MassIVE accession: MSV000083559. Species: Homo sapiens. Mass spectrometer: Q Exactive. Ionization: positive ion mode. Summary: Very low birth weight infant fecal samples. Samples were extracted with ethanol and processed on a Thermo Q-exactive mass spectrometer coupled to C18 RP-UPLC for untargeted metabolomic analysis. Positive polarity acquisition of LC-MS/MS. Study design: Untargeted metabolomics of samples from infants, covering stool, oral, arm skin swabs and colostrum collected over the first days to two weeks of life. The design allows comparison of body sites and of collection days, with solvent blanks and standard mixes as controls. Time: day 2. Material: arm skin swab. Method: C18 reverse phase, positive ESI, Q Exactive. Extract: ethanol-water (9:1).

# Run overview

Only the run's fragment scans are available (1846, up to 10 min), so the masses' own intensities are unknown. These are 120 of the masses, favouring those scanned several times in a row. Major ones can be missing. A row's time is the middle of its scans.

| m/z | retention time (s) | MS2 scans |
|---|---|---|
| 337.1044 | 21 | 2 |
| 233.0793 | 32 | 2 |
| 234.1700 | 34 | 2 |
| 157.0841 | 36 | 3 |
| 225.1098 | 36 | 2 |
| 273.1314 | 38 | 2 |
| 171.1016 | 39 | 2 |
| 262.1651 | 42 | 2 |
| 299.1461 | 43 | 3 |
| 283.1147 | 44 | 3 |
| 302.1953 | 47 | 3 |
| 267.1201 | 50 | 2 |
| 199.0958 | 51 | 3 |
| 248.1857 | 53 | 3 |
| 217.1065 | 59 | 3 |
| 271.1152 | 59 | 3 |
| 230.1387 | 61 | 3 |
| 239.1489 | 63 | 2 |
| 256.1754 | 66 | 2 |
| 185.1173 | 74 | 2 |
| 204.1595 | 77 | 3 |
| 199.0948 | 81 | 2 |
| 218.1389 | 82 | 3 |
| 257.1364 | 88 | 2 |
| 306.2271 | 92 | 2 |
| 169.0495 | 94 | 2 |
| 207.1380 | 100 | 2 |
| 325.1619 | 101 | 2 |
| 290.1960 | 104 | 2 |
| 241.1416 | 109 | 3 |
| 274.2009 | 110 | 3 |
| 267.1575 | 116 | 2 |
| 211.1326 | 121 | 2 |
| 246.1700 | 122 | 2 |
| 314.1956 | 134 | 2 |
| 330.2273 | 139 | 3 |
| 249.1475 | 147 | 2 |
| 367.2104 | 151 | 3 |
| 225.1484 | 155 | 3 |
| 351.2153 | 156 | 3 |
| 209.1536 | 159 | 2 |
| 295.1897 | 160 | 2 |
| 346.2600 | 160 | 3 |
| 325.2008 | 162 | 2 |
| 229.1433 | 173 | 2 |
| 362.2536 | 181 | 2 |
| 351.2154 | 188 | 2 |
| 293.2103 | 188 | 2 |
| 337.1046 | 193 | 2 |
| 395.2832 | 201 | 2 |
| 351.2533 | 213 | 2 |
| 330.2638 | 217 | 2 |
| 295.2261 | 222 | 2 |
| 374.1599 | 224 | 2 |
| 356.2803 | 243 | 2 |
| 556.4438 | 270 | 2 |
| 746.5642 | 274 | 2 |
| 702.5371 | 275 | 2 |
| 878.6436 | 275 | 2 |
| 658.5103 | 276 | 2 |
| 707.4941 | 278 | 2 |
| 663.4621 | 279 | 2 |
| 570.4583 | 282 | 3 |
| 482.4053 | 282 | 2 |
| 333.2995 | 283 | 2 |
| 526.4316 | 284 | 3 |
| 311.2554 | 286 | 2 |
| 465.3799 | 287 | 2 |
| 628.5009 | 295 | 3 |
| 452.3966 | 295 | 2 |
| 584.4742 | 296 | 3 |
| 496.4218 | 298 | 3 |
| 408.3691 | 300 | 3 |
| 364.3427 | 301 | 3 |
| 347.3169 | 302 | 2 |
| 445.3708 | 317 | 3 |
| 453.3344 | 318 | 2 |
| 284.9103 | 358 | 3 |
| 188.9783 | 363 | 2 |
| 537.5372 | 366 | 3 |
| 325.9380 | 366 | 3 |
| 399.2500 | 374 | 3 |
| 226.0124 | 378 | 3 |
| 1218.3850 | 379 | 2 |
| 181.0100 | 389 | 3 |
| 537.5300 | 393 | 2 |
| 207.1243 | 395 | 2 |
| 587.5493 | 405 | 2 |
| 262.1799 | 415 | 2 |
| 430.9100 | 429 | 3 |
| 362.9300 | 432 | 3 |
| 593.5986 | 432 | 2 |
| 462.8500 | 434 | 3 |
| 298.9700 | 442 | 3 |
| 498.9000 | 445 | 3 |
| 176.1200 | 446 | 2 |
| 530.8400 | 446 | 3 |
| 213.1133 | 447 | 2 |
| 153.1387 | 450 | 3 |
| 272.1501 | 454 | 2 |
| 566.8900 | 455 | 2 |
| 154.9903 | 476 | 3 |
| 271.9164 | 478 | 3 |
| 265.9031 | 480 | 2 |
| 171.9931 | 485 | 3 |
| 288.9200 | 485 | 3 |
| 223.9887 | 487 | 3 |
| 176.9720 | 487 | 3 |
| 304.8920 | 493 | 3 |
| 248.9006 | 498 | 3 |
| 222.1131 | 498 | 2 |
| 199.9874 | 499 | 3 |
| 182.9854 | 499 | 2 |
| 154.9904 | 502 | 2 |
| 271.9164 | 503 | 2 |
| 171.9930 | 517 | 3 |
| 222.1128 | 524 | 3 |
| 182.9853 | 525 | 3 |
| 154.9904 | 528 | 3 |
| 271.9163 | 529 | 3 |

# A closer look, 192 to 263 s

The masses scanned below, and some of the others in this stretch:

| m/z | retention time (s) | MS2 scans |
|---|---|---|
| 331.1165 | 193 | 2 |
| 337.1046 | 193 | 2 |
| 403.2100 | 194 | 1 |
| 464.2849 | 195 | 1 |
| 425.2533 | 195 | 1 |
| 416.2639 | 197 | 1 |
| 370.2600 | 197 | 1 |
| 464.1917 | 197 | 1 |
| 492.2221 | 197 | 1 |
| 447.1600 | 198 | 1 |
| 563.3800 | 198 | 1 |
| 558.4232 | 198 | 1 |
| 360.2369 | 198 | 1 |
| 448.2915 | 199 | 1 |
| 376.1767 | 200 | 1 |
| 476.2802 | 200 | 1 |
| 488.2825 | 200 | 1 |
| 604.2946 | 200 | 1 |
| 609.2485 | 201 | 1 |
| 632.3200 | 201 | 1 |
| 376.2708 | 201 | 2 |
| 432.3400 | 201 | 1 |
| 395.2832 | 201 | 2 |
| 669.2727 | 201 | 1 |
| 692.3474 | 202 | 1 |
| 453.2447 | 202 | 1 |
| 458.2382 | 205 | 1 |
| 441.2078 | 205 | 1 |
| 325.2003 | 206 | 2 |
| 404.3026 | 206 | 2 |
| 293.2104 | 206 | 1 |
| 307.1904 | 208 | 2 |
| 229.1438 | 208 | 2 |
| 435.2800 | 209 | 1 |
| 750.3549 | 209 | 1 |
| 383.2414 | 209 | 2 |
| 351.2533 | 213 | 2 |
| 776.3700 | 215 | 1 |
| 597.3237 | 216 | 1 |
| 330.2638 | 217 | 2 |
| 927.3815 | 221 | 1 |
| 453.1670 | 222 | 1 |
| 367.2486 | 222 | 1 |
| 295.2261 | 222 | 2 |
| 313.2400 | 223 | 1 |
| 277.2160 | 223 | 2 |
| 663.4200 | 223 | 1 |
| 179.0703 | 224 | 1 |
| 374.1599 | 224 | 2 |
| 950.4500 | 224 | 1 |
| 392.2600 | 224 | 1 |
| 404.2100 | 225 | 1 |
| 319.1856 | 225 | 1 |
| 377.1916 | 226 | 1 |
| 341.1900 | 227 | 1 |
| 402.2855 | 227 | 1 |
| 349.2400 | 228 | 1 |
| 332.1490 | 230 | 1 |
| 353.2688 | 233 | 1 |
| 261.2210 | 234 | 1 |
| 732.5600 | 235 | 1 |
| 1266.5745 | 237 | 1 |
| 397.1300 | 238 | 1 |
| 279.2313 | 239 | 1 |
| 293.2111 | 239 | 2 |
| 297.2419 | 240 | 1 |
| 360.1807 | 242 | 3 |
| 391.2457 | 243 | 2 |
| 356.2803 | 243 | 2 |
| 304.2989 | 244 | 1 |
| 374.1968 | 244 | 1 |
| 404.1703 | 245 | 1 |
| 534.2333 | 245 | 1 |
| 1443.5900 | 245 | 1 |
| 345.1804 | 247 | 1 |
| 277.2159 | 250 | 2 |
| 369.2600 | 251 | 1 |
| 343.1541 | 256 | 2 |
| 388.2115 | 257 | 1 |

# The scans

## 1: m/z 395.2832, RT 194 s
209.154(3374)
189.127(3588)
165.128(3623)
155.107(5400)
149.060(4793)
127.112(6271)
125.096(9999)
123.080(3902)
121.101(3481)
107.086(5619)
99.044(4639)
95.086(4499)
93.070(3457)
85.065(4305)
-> Fragments with one fitting formula: 155.107 C9H15O2+, 121.101 C9H13+, 107.086 C8H11+, 95.086 C7H11+, 93.070 C7H9+, 85.065 C5H9O+. Ranked ion formulas (unconfirmed): C20H43O5S+ 0.37. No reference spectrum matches.

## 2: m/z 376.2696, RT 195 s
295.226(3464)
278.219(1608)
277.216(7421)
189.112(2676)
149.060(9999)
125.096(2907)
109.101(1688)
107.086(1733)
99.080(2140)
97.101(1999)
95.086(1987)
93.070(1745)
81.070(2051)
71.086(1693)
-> Likely formula C19H34O6 ([M+NH4]+, ion C19H38NO6+).
Annotated peaks: m/z 295.226 C18H31O3+ | m/z 277.216 C18H29O2+ | m/z 189.112 C9H17O4+ | m/z 149.060 C9H9O2+ | m/z 125.096 C8H13O+ | m/z 109.101 C8H13+ | m/z 107.086 C8H11+ | m/z 99.080 C6H11O+ | m/z 97.101 C7H13+ | m/z 95.086 C7H11+ | m/z 93.070 C7H9+ | m/z 81.070 C6H9+ | m/z 71.086 C5H11+

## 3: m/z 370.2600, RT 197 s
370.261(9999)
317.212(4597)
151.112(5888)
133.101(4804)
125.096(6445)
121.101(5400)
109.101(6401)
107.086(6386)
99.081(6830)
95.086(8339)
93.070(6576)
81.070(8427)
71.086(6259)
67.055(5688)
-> Ion formula probably C20H36NO5+. Another ion of the same compound would help confirm this.
Annotated peaks: m/z 370.261 precursor | m/z 317.212 C20H29O3+ (2 H2O + NH3 lost) | m/z 151.112 C10H15O+ | m/z 133.101 C10H13+ | m/z 125.096 C8H13O+ | m/z 121.101 C9H13+ | m/z 109.101 C8H13+ | m/z 107.086 C8H11+ | m/z 99.081 C6H11O+ | m/z 95.086 C7H11+ | m/z 93.070 C7H9+ | m/z 81.070 C6H9+ | m/z 71.086 C5H11+ | m/z 67.055 C5H7+

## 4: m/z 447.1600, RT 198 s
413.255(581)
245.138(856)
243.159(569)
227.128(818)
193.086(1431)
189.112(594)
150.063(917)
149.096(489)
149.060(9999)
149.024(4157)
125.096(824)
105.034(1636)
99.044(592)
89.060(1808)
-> Fragments with one fitting formula: 89.060 C4H9O2+. Often a marker: 89.060 (polyethylene glycol unit); isomers are possible. Ranked ion formulas (unconfirmed): C18H27N2O11+ 0.28. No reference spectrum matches.

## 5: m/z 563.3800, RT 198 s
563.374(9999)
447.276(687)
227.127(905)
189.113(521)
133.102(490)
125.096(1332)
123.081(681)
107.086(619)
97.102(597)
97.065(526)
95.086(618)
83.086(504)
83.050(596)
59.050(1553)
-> Ranked ion formulas (unconfirmed): C29H55O10+ 0.72. The first would be C29H54O10 as [M+H]+. Under C29H55O10+: fragment formulas: 447.276 C26H39O6+, 227.127 C12H19O4+, 189.113 C9H17O4+, 133.102 C10H13+, 125.096 C8H13O+, 123.081 C8H11O+, 107.086 C8H11+, 97.102 C7H13+, 97.065 C6H9O+, 95.086 C7H11+, 83.086 C6H11+, 83.050 C5H7O+, 59.050 C3H7O+. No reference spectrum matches.

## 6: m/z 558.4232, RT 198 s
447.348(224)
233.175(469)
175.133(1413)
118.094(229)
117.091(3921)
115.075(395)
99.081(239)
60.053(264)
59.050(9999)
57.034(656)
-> Likely PPG (9), CC(O)COC(C)COC(C)COC(C)COC(C)COC(C)COC(C)COC(C)COC(C)CO (C27H56O10, [M+NH4]+). Class: Organooxygen compounds.
Chance of each structure for C27H56O10 [M+NH4]+: PPG (9), CC(O)COC(C)COC(C)COC(C)COC(C)COC(C)COC(C)COC(C)COC(C)CO (0.89) | other (0.11)
Annotated peaks: m/z 233.175 C12H25O4+ | m/z 175.133 C9H19O3+ | m/z 117.091 C6H13O2+ | m/z 59.050 C3H7O+ | m/z 57.034 C3H5O+

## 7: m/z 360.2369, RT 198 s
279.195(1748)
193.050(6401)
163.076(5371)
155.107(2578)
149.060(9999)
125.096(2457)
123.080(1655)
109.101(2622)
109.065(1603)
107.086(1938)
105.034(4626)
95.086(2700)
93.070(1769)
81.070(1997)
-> Likely formula C18H30O6 ([M+NH4]+, ion C18H34NO6+).
Annotated peaks: m/z 279.195 C17H27O3+ | m/z 193.050 C10H9O4+ | m/z 163.076 C10H11O2+ | m/z 155.107 C9H15O2+ | m/z 149.060 C9H9O2+ | m/z 125.096 C8H13O+ | m/z 123.080 C8H11O+ | m/z 109.101 C8H13+ | m/z 109.065 C7H9O+ | m/z 107.086 C8H11+ | m/z 105.034 C7H5O+ | m/z 95.086 C7H11+ | m/z 93.070 C7H9+ | m/z 81.070 C6H9+

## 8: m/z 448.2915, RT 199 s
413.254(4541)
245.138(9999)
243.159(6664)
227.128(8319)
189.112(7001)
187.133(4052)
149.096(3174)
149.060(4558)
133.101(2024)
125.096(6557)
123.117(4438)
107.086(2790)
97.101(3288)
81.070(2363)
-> Ion formula probably C22H42NO8+.
Annotated peaks: m/z 413.254 C22H37O7+ (H2O + NH3 lost) | m/z 245.138 C12H21O5+ | m/z 243.159 C13H23O4+ | m/z 227.128 C12H19O4+ | m/z 189.112 C9H17O4+ | m/z 187.133 C10H19O3+ | m/z 149.096 C10H13O+ | m/z 149.060 C9H9O2+ | m/z 133.101 C10H13+ | m/z 125.096 C8H13O+ | m/z 123.117 C9H15+ | m/z 107.086 C8H11+ | m/z 97.101 C7H13+ | m/z 81.070 C6H9+

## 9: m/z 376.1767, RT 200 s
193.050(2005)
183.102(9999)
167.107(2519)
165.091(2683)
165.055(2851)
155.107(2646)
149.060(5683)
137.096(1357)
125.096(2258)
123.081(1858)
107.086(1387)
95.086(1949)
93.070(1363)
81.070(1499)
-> Ion formula probably C20H26NO6+. A better scan would help confirm this.
Annotated peaks: m/z 193.050 C10H9O4+ | m/z 183.102 C10H15O3+ | m/z 167.107 C10H15O2+ | m/z 165.091 C10H13O2+ | m/z 165.055 C9H9O3+ | m/z 155.107 C9H15O2+ | m/z 149.060 C9H9O2+ | m/z 137.096 C9H13O+ | m/z 125.096 C8H13O+ | m/z 123.081 C8H11O+ | m/z 107.086 C8H11+ | m/z 95.086 C7H11+ | m/z 93.070 C7H9+ | m/z 81.070 C6H9+

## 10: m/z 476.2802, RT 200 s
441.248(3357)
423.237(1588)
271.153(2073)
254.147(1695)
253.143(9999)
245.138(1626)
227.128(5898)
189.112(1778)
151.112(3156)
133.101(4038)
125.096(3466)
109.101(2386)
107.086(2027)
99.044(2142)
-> Fragments with one fitting formula: 133.101 C10H13+, 109.101 C8H13+, 107.086 C8H11+. Formula: undetermined. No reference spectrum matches.

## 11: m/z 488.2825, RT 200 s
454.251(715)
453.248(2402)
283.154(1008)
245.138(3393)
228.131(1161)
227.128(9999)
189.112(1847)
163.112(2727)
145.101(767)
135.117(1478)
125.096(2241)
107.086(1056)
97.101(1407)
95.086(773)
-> Fragments with one fitting formula: 145.101 C11H13+, 135.117 C10H15+, 107.086 C8H11+, 97.101 C7H13+, 95.086 C7H11+. Ranked ion formulas (unconfirmed): C24H42NO9+ 0.09. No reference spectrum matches.

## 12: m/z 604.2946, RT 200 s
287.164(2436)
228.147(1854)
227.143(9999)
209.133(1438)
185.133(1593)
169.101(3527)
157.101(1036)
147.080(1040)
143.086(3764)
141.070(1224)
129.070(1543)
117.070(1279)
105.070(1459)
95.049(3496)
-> Likely formula C28H42O13 ([M+NH4]+, ion C28H46NO13+). A better scan would help confirm this.
Annotated peaks: m/z 287.164 C18H23O3+ | m/z 227.143 C16H19O+ | m/z 209.133 C16H17+ | m/z 185.133 C14H17+ | m/z 169.101 C13H13+ | m/z 157.101 C12H13+ | m/z 147.080 C10H11O+ | m/z 143.086 C11H11+ | m/z 141.070 C11H9+ | m/z 129.070 C10H9+ | m/z 117.070 C9H9+ | m/z 105.070 C8H9+ | m/z 95.049 C6H7O+

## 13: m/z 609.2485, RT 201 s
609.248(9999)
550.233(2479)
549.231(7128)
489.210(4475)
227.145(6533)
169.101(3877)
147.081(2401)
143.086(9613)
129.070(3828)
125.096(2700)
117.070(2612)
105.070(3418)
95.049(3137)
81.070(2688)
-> Elutes with scan 12, and together they fit one molecule, C28H42O13, as [M+NH4]+ there and [M+Na]+ here. The ion is then C28H42NaO13+.
Annotated peaks: m/z 609.248 precursor | m/z 549.231 C26H38NaO11+ (C2H4O2 lost) | m/z 169.101 C13H13+ | m/z 147.081 C10H11O+ | m/z 143.086 C11H11+ | m/z 129.070 C10H9+ | m/z 125.096 C8H13O+ | m/z 117.070 C9H9+ | m/z 105.070 C8H9+ | m/z 95.049 C6H7O+ | m/z 81.070 C6H9+

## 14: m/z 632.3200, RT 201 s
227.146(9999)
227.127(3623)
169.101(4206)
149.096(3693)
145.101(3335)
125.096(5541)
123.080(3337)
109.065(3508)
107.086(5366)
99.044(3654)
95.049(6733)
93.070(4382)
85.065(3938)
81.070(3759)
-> Fragments with one fitting formula: 169.101 C13H13+, 145.101 C11H13+, 107.086 C8H11+, 93.070 C7H9+, 81.070 C6H9+. Formula: undetermined. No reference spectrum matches.

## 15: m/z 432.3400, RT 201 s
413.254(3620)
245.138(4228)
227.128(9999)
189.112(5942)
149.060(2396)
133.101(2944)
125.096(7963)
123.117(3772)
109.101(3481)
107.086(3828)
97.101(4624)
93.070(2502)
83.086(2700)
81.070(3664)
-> Fragments with one fitting formula: 133.101 C10H13+, 123.117 C9H15+, 109.101 C8H13+, 107.086 C8H11+, 97.101 C7H13+, 93.070 C7H9+, 83.086 C6H11+, 81.070 C6H9+. Formula: undetermined. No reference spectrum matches.

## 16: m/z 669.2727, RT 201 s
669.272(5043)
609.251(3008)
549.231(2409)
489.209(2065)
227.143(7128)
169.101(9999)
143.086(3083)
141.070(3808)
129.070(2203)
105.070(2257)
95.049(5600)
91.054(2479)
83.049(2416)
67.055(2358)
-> Likely formula C30H46O15 ([M+Na]+, ion C30H46NaO15+). Another ion of the same compound would help confirm this.
Annotated peaks: m/z 669.272 precursor | m/z 609.251 C28H42NaO13+ (C2H4O2 lost) | m/z 489.209 C24H34NaO9+ | m/z 227.143 C16H19O+ | m/z 169.101 C13H13+ | m/z 143.086 C11H11+ | m/z 141.070 C11H9+ | m/z 129.070 C10H9+ | m/z 105.070 C8H9+ | m/z 95.049 C6H7O+ | m/z 91.054 C7H7+ | m/z 83.049 C5H7O+ | m/z 67.055 C5H7+

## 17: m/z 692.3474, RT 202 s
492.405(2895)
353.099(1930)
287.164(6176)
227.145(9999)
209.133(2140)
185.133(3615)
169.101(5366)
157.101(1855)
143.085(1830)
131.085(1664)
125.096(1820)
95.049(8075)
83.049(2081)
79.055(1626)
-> Fragments with one fitting formula: 169.101 C13H13+, 157.101 C12H13+, 143.085 C11H11+, 131.085 C10H11+, 83.049 C5H7O+, 79.055 C6H7+. Formula: undetermined. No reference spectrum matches.

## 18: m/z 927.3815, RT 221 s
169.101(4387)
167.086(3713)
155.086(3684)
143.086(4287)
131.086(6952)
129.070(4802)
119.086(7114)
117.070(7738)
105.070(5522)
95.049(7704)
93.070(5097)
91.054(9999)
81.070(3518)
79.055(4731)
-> Fragments with one fitting formula: 169.101 C13H13+, 155.086 C12H11+, 143.086 C11H11+, 131.086 C10H11+, 129.070 C10H9+, 119.086 C9H11+, 117.070 C9H9+, 105.070 C8H9+, 93.070 C7H9+, 91.054 C7H7+, 81.070 C6H9+, 79.055 C6H7+. Often a marker: 91.054 (benzyl or tropylium); isomers are possible. Formula: undetermined. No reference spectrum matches.

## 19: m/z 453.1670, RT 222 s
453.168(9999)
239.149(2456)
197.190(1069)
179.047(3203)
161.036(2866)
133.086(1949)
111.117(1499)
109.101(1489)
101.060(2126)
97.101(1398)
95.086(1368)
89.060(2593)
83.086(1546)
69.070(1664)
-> Ranked ion formulas (unconfirmed): C22H30O8P+ 0.66. The first would be C22H29O8P as [M+H]+. Under C22H30O8P+: assigned ions: 197.190 C13H25O+, 179.047 C6H12O4P+, 161.036 C6H10O3P+, 133.086 C6H13O3+, 111.117 C8H15+, 109.101 C8H13+, 101.060 C5H9O2+, 97.101 C7H13+, 95.086 C7H11+, 89.060 C4H9O2+, 83.086 C6H11+, 69.070 C5H9+. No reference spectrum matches.

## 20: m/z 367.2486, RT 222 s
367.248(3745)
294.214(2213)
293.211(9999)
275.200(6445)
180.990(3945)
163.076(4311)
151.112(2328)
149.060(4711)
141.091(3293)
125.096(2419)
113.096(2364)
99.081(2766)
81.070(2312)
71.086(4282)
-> Likely formula C21H34O5 ([M+H]+, ion C21H35O5+). A better scan would help confirm this.
Annotated peaks: m/z 367.248 precursor | m/z 293.211 C18H29O3+ (C3H6O2 lost) | m/z 275.200 C18H27O2+ (C3H8O3 lost) | m/z 163.076 C10H11O2+ | m/z 151.112 C10H15O+ | m/z 149.060 C9H9O2+ | m/z 141.091 C8H13O2+ | m/z 125.096 C8H13O+ | m/z 113.096 C7H13O+ | m/z 99.081 C6H11O+ | m/z 81.070 C6H9+ | m/z 71.086 C5H11+

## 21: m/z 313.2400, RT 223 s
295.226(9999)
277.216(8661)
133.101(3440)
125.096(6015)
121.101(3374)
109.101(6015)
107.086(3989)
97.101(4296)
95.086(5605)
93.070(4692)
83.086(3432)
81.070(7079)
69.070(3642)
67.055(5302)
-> Fragments with one fitting formula: 121.101 C9H13+, 109.101 C8H13+, 107.086 C8H11+, 97.101 C7H13+, 95.086 C7H11+, 93.070 C7H9+, 83.086 C6H11+, 81.070 C6H9+, 69.070 C5H9+, 67.055 C5H7+. Formula: undetermined. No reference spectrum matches.

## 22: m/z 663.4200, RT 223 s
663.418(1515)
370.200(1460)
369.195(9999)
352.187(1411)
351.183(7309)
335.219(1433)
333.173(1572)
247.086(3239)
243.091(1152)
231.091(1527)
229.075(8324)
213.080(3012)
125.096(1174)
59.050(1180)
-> Fragments with one fitting formula: 59.050 C3H7O+. Formula: undetermined. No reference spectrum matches.

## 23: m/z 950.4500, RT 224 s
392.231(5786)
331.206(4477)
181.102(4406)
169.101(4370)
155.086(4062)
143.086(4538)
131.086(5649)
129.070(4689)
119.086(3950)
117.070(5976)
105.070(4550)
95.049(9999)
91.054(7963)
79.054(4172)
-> Fragments with one fitting formula: 169.101 C13H13+, 155.086 C12H11+, 143.086 C11H11+, 131.086 C10H11+, 129.070 C10H9+, 119.086 C9H11+, 117.070 C9H9+, 105.070 C8H9+, 91.054 C7H7+, 79.054 C6H7+. Often a marker: 91.054 (benzyl or tropylium); isomers are possible. Formula: undetermined. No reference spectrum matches.

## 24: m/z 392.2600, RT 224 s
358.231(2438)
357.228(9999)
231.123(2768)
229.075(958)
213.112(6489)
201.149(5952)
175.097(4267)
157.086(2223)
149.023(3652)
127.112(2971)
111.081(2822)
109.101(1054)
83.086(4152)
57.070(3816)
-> Fragments with one fitting formula: 157.086 C8H13O3+, 109.101 C8H13+, 83.086 C6H11+, 57.070 C4H9+. Formula: undetermined. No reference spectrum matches.

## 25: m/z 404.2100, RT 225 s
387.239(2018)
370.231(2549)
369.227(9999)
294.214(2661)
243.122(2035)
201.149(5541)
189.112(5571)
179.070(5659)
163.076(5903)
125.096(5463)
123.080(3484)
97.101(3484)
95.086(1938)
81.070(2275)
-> Fragments with one fitting formula: 97.101 C7H13+, 95.086 C7H11+, 81.070 C6H9+. Formula: undetermined. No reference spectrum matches.

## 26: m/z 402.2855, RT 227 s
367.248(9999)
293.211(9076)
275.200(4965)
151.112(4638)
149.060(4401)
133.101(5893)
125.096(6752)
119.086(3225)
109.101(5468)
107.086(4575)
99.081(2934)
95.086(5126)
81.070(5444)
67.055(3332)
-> Likely formula C21H36O6 ([M+NH4]+, ion C21H40NO6+).
Annotated peaks: m/z 367.248 C21H35O5+ (H2O + NH3 lost) | m/z 293.211 C18H29O3+ | m/z 275.200 C18H27O2+ | m/z 151.112 C10H15O+ | m/z 149.060 C9H9O2+ | m/z 133.101 C10H13+ | m/z 125.096 C8H13O+ | m/z 119.086 C9H11+ | m/z 109.101 C8H13+ | m/z 107.086 C8H11+ | m/z 99.081 C6H11O+ | m/z 95.086 C7H11+ | m/z 81.070 C6H9+ | m/z 67.055 C5H7+

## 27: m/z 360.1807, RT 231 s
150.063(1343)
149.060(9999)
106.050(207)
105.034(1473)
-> Ion formula probably C20H26NO5+.
Annotated peaks: m/z 149.060 C9H9O2+ | m/z 105.034 C7H5O+

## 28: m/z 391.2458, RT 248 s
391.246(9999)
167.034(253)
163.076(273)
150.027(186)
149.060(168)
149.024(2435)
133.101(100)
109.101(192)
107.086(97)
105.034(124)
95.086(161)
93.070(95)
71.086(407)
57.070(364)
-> Likely formula C21H36O5 ([M+Na]+, ion C21H36NaO5+). A better scan would help confirm this.
Annotated peaks: m/z 391.246 precursor | m/z 167.034 C8H7O4+ | m/z 163.076 C10H11O2+ | m/z 149.060 C9H9O2+ | m/z 149.024 C8H5O3+ | m/z 133.101 C10H13+ | m/z 109.101 C8H13+ | m/z 105.034 C7H5O+ | m/z 95.086 C7H11+ | m/z 71.086 C5H11+ | m/z 57.070 C4H9+

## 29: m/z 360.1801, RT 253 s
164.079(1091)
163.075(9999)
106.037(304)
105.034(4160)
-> [M+NH4]+ of C20H22O5; best candidate, uncertain: Di(propylene glycol) dibenzoate, CC(COCC(C)OC(=O)c1ccccc1)OC(=O)c1ccccc1.
Chance of each structure for C20H22O5 [M+NH4]+: Di(propylene glycol) dibenzoate, CC(COCC(C)OC(=O)c1ccccc1)OC(=O)c1ccccc1 (0.63) | 2-(2-benzoyloxypropoxy)propyl benzoate, CC(COC(=O)c1ccccc1)OCC(C)OC(=O)c1ccccc1 (0.14) | 2-(1-benzoyloxypropan-2-yloxy)propyl benzoate, CC(COC(=O)c1ccccc1)OC(C)COC(=O)c1ccccc1 (0.06) | 3-(3-benzoyloxypropoxy)propyl benzoate, O=C(OCCCOCCCOC(=O)c1ccccc1)c1ccccc1 (0.04) | other (0.13)
Annotated peaks: m/z 163.075 C10H11O2+ | m/z 105.034 C7H5O+

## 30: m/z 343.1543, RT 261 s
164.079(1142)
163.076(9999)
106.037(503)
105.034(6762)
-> [M+H]+ of C20H22O5; best candidate, uncertain: Di(propylene glycol) dibenzoate, CC(COCC(C)OC(=O)c1ccccc1)OC(=O)c1ccccc1. Class: Benzene and substituted derivatives.
Chance of each structure for C20H22O5 [M+H]+: Di(propylene glycol) dibenzoate, CC(COCC(C)OC(=O)c1ccccc1)OC(=O)c1ccccc1 (0.61) | 2-(2-benzoyloxypropoxy)propyl benzoate, CC(COC(=O)c1ccccc1)OCC(C)OC(=O)c1ccccc1 (0.11) | 3-(3-benzoyloxypropoxy)propyl benzoate, O=C(OCCCOCCCOC(=O)c1ccccc1)c1ccccc1 (0.10) | 2-(1-benzoyloxypropan-2-yloxy)propyl benzoate, CC(COC(=O)c1ccccc1)OC(C)COC(=O)c1ccccc1 (0.09) | other (0.09)
Annotated peaks: m/z 163.076 C10H11O2+ | m/z 105.034 C7H5O+

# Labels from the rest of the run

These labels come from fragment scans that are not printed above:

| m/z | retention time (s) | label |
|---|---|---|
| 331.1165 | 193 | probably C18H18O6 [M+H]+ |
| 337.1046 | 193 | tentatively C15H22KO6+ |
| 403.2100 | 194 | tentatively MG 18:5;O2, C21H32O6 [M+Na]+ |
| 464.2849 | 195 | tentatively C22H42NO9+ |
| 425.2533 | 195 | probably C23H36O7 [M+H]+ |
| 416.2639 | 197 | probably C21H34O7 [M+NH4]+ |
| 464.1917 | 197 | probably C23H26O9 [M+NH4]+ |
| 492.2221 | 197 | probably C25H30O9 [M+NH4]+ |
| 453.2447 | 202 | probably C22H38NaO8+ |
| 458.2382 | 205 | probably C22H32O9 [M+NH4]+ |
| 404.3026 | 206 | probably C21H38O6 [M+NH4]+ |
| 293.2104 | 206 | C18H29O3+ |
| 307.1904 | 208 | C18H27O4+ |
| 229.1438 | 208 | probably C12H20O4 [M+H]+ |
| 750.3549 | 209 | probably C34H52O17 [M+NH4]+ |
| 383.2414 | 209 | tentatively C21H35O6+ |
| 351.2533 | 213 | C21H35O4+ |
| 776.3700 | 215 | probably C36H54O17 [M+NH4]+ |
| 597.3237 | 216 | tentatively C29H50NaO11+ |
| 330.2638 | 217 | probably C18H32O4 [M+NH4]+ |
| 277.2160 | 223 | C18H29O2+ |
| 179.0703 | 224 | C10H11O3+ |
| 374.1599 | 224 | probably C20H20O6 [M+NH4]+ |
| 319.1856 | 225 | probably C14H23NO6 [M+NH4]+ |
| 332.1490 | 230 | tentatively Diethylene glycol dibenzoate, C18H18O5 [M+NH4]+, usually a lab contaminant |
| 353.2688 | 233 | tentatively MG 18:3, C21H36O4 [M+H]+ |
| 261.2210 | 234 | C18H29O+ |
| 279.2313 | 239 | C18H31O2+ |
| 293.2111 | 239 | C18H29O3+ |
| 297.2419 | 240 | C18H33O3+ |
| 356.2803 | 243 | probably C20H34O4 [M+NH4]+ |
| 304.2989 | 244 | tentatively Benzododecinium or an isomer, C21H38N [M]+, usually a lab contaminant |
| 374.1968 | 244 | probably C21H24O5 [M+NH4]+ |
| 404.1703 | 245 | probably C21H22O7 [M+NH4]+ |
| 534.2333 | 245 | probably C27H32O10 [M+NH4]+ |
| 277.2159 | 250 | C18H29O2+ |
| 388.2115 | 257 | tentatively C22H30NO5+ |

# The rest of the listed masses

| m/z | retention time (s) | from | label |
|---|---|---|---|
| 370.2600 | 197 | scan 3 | tentatively C20H36NO5+ |
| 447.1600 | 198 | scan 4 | unlabelled |
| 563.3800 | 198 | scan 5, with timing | probably [M+Na]+ of the molecule that gives 558.4232 (likely PPG (9)), usually a lab contaminant |
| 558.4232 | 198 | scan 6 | likely PPG (9), C27H56O10 [M+NH4]+, usually a lab contaminant |
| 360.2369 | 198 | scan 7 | probably C18H30O6 [M+NH4]+ |
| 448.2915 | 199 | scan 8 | tentatively C22H42NO8+ |
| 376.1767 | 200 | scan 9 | tentatively C20H26NO6+ |
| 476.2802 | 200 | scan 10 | unlabelled |
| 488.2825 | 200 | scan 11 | unlabelled |
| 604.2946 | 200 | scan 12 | probably C28H42O13 [M+NH4]+ |
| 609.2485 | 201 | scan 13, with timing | probably [M+Na]+ of the molecule that gives 604.2946 (C28H42O13) |
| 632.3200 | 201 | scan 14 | unlabelled |
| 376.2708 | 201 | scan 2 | probably C19H34O6 [M+NH4]+ |
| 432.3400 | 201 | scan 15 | unlabelled |
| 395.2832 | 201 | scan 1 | unlabelled |
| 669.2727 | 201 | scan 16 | probably C30H46O15 [M+Na]+ |
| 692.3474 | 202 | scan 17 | unlabelled |
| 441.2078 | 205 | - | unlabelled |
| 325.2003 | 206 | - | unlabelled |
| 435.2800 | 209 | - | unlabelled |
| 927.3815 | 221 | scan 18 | unlabelled |
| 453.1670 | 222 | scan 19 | unlabelled |
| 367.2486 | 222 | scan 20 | probably C21H34O5 [M+H]+ |
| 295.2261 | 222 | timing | probably [M+H-H2O]+ of the molecule that gives 330.2638 (C18H32O4) |
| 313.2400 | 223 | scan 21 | unlabelled |
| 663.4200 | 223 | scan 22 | unlabelled |
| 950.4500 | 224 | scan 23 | unlabelled |
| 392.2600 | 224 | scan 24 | unlabelled |
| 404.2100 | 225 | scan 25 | unlabelled |
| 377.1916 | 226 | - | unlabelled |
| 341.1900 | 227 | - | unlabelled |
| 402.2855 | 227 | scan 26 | probably C21H36O6 [M+NH4]+ |
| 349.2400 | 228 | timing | probably [M+H-2H2O]+ of the molecule that gives 402.2855 (C21H36O6) |
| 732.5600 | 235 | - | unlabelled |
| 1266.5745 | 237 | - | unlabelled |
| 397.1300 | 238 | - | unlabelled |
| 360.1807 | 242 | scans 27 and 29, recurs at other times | tentatively Di(propylene glycol) dibenzoate, C20H22O5 [M+NH4]+, usually a lab contaminant (perhaps background, or a peak's tail) |
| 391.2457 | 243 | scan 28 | probably C21H36O5 [M+Na]+ |
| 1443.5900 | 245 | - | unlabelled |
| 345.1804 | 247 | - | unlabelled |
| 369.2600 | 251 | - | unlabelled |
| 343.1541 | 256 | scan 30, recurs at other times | tentatively Di(propylene glycol) dibenzoate, C20H22O5 [M+H]+, usually a lab contaminant (perhaps background, or a peak's tail) |

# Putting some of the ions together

- At 198 s, 2 masses probably come from one molecule, likely PPG (9) (C27H56O10), usually a lab contaminant: 558.4232 [M+NH4]+ and 563.3800 [M+Na]+.
- At 200 s, 2 masses probably come from one molecule, C28H42O13: 604.2946 [M+NH4]+ and 609.2485 [M+Na]+.
- At 217 s, 2 masses probably come from one molecule, C18H32O4: 330.2638 [M+NH4]+ and 295.2261 [M+H-H2O]+.
- At 227 s, 2 masses probably come from one molecule, C21H36O6: 402.2855 [M+NH4]+ and 349.2400 [M+H-2H2O]+.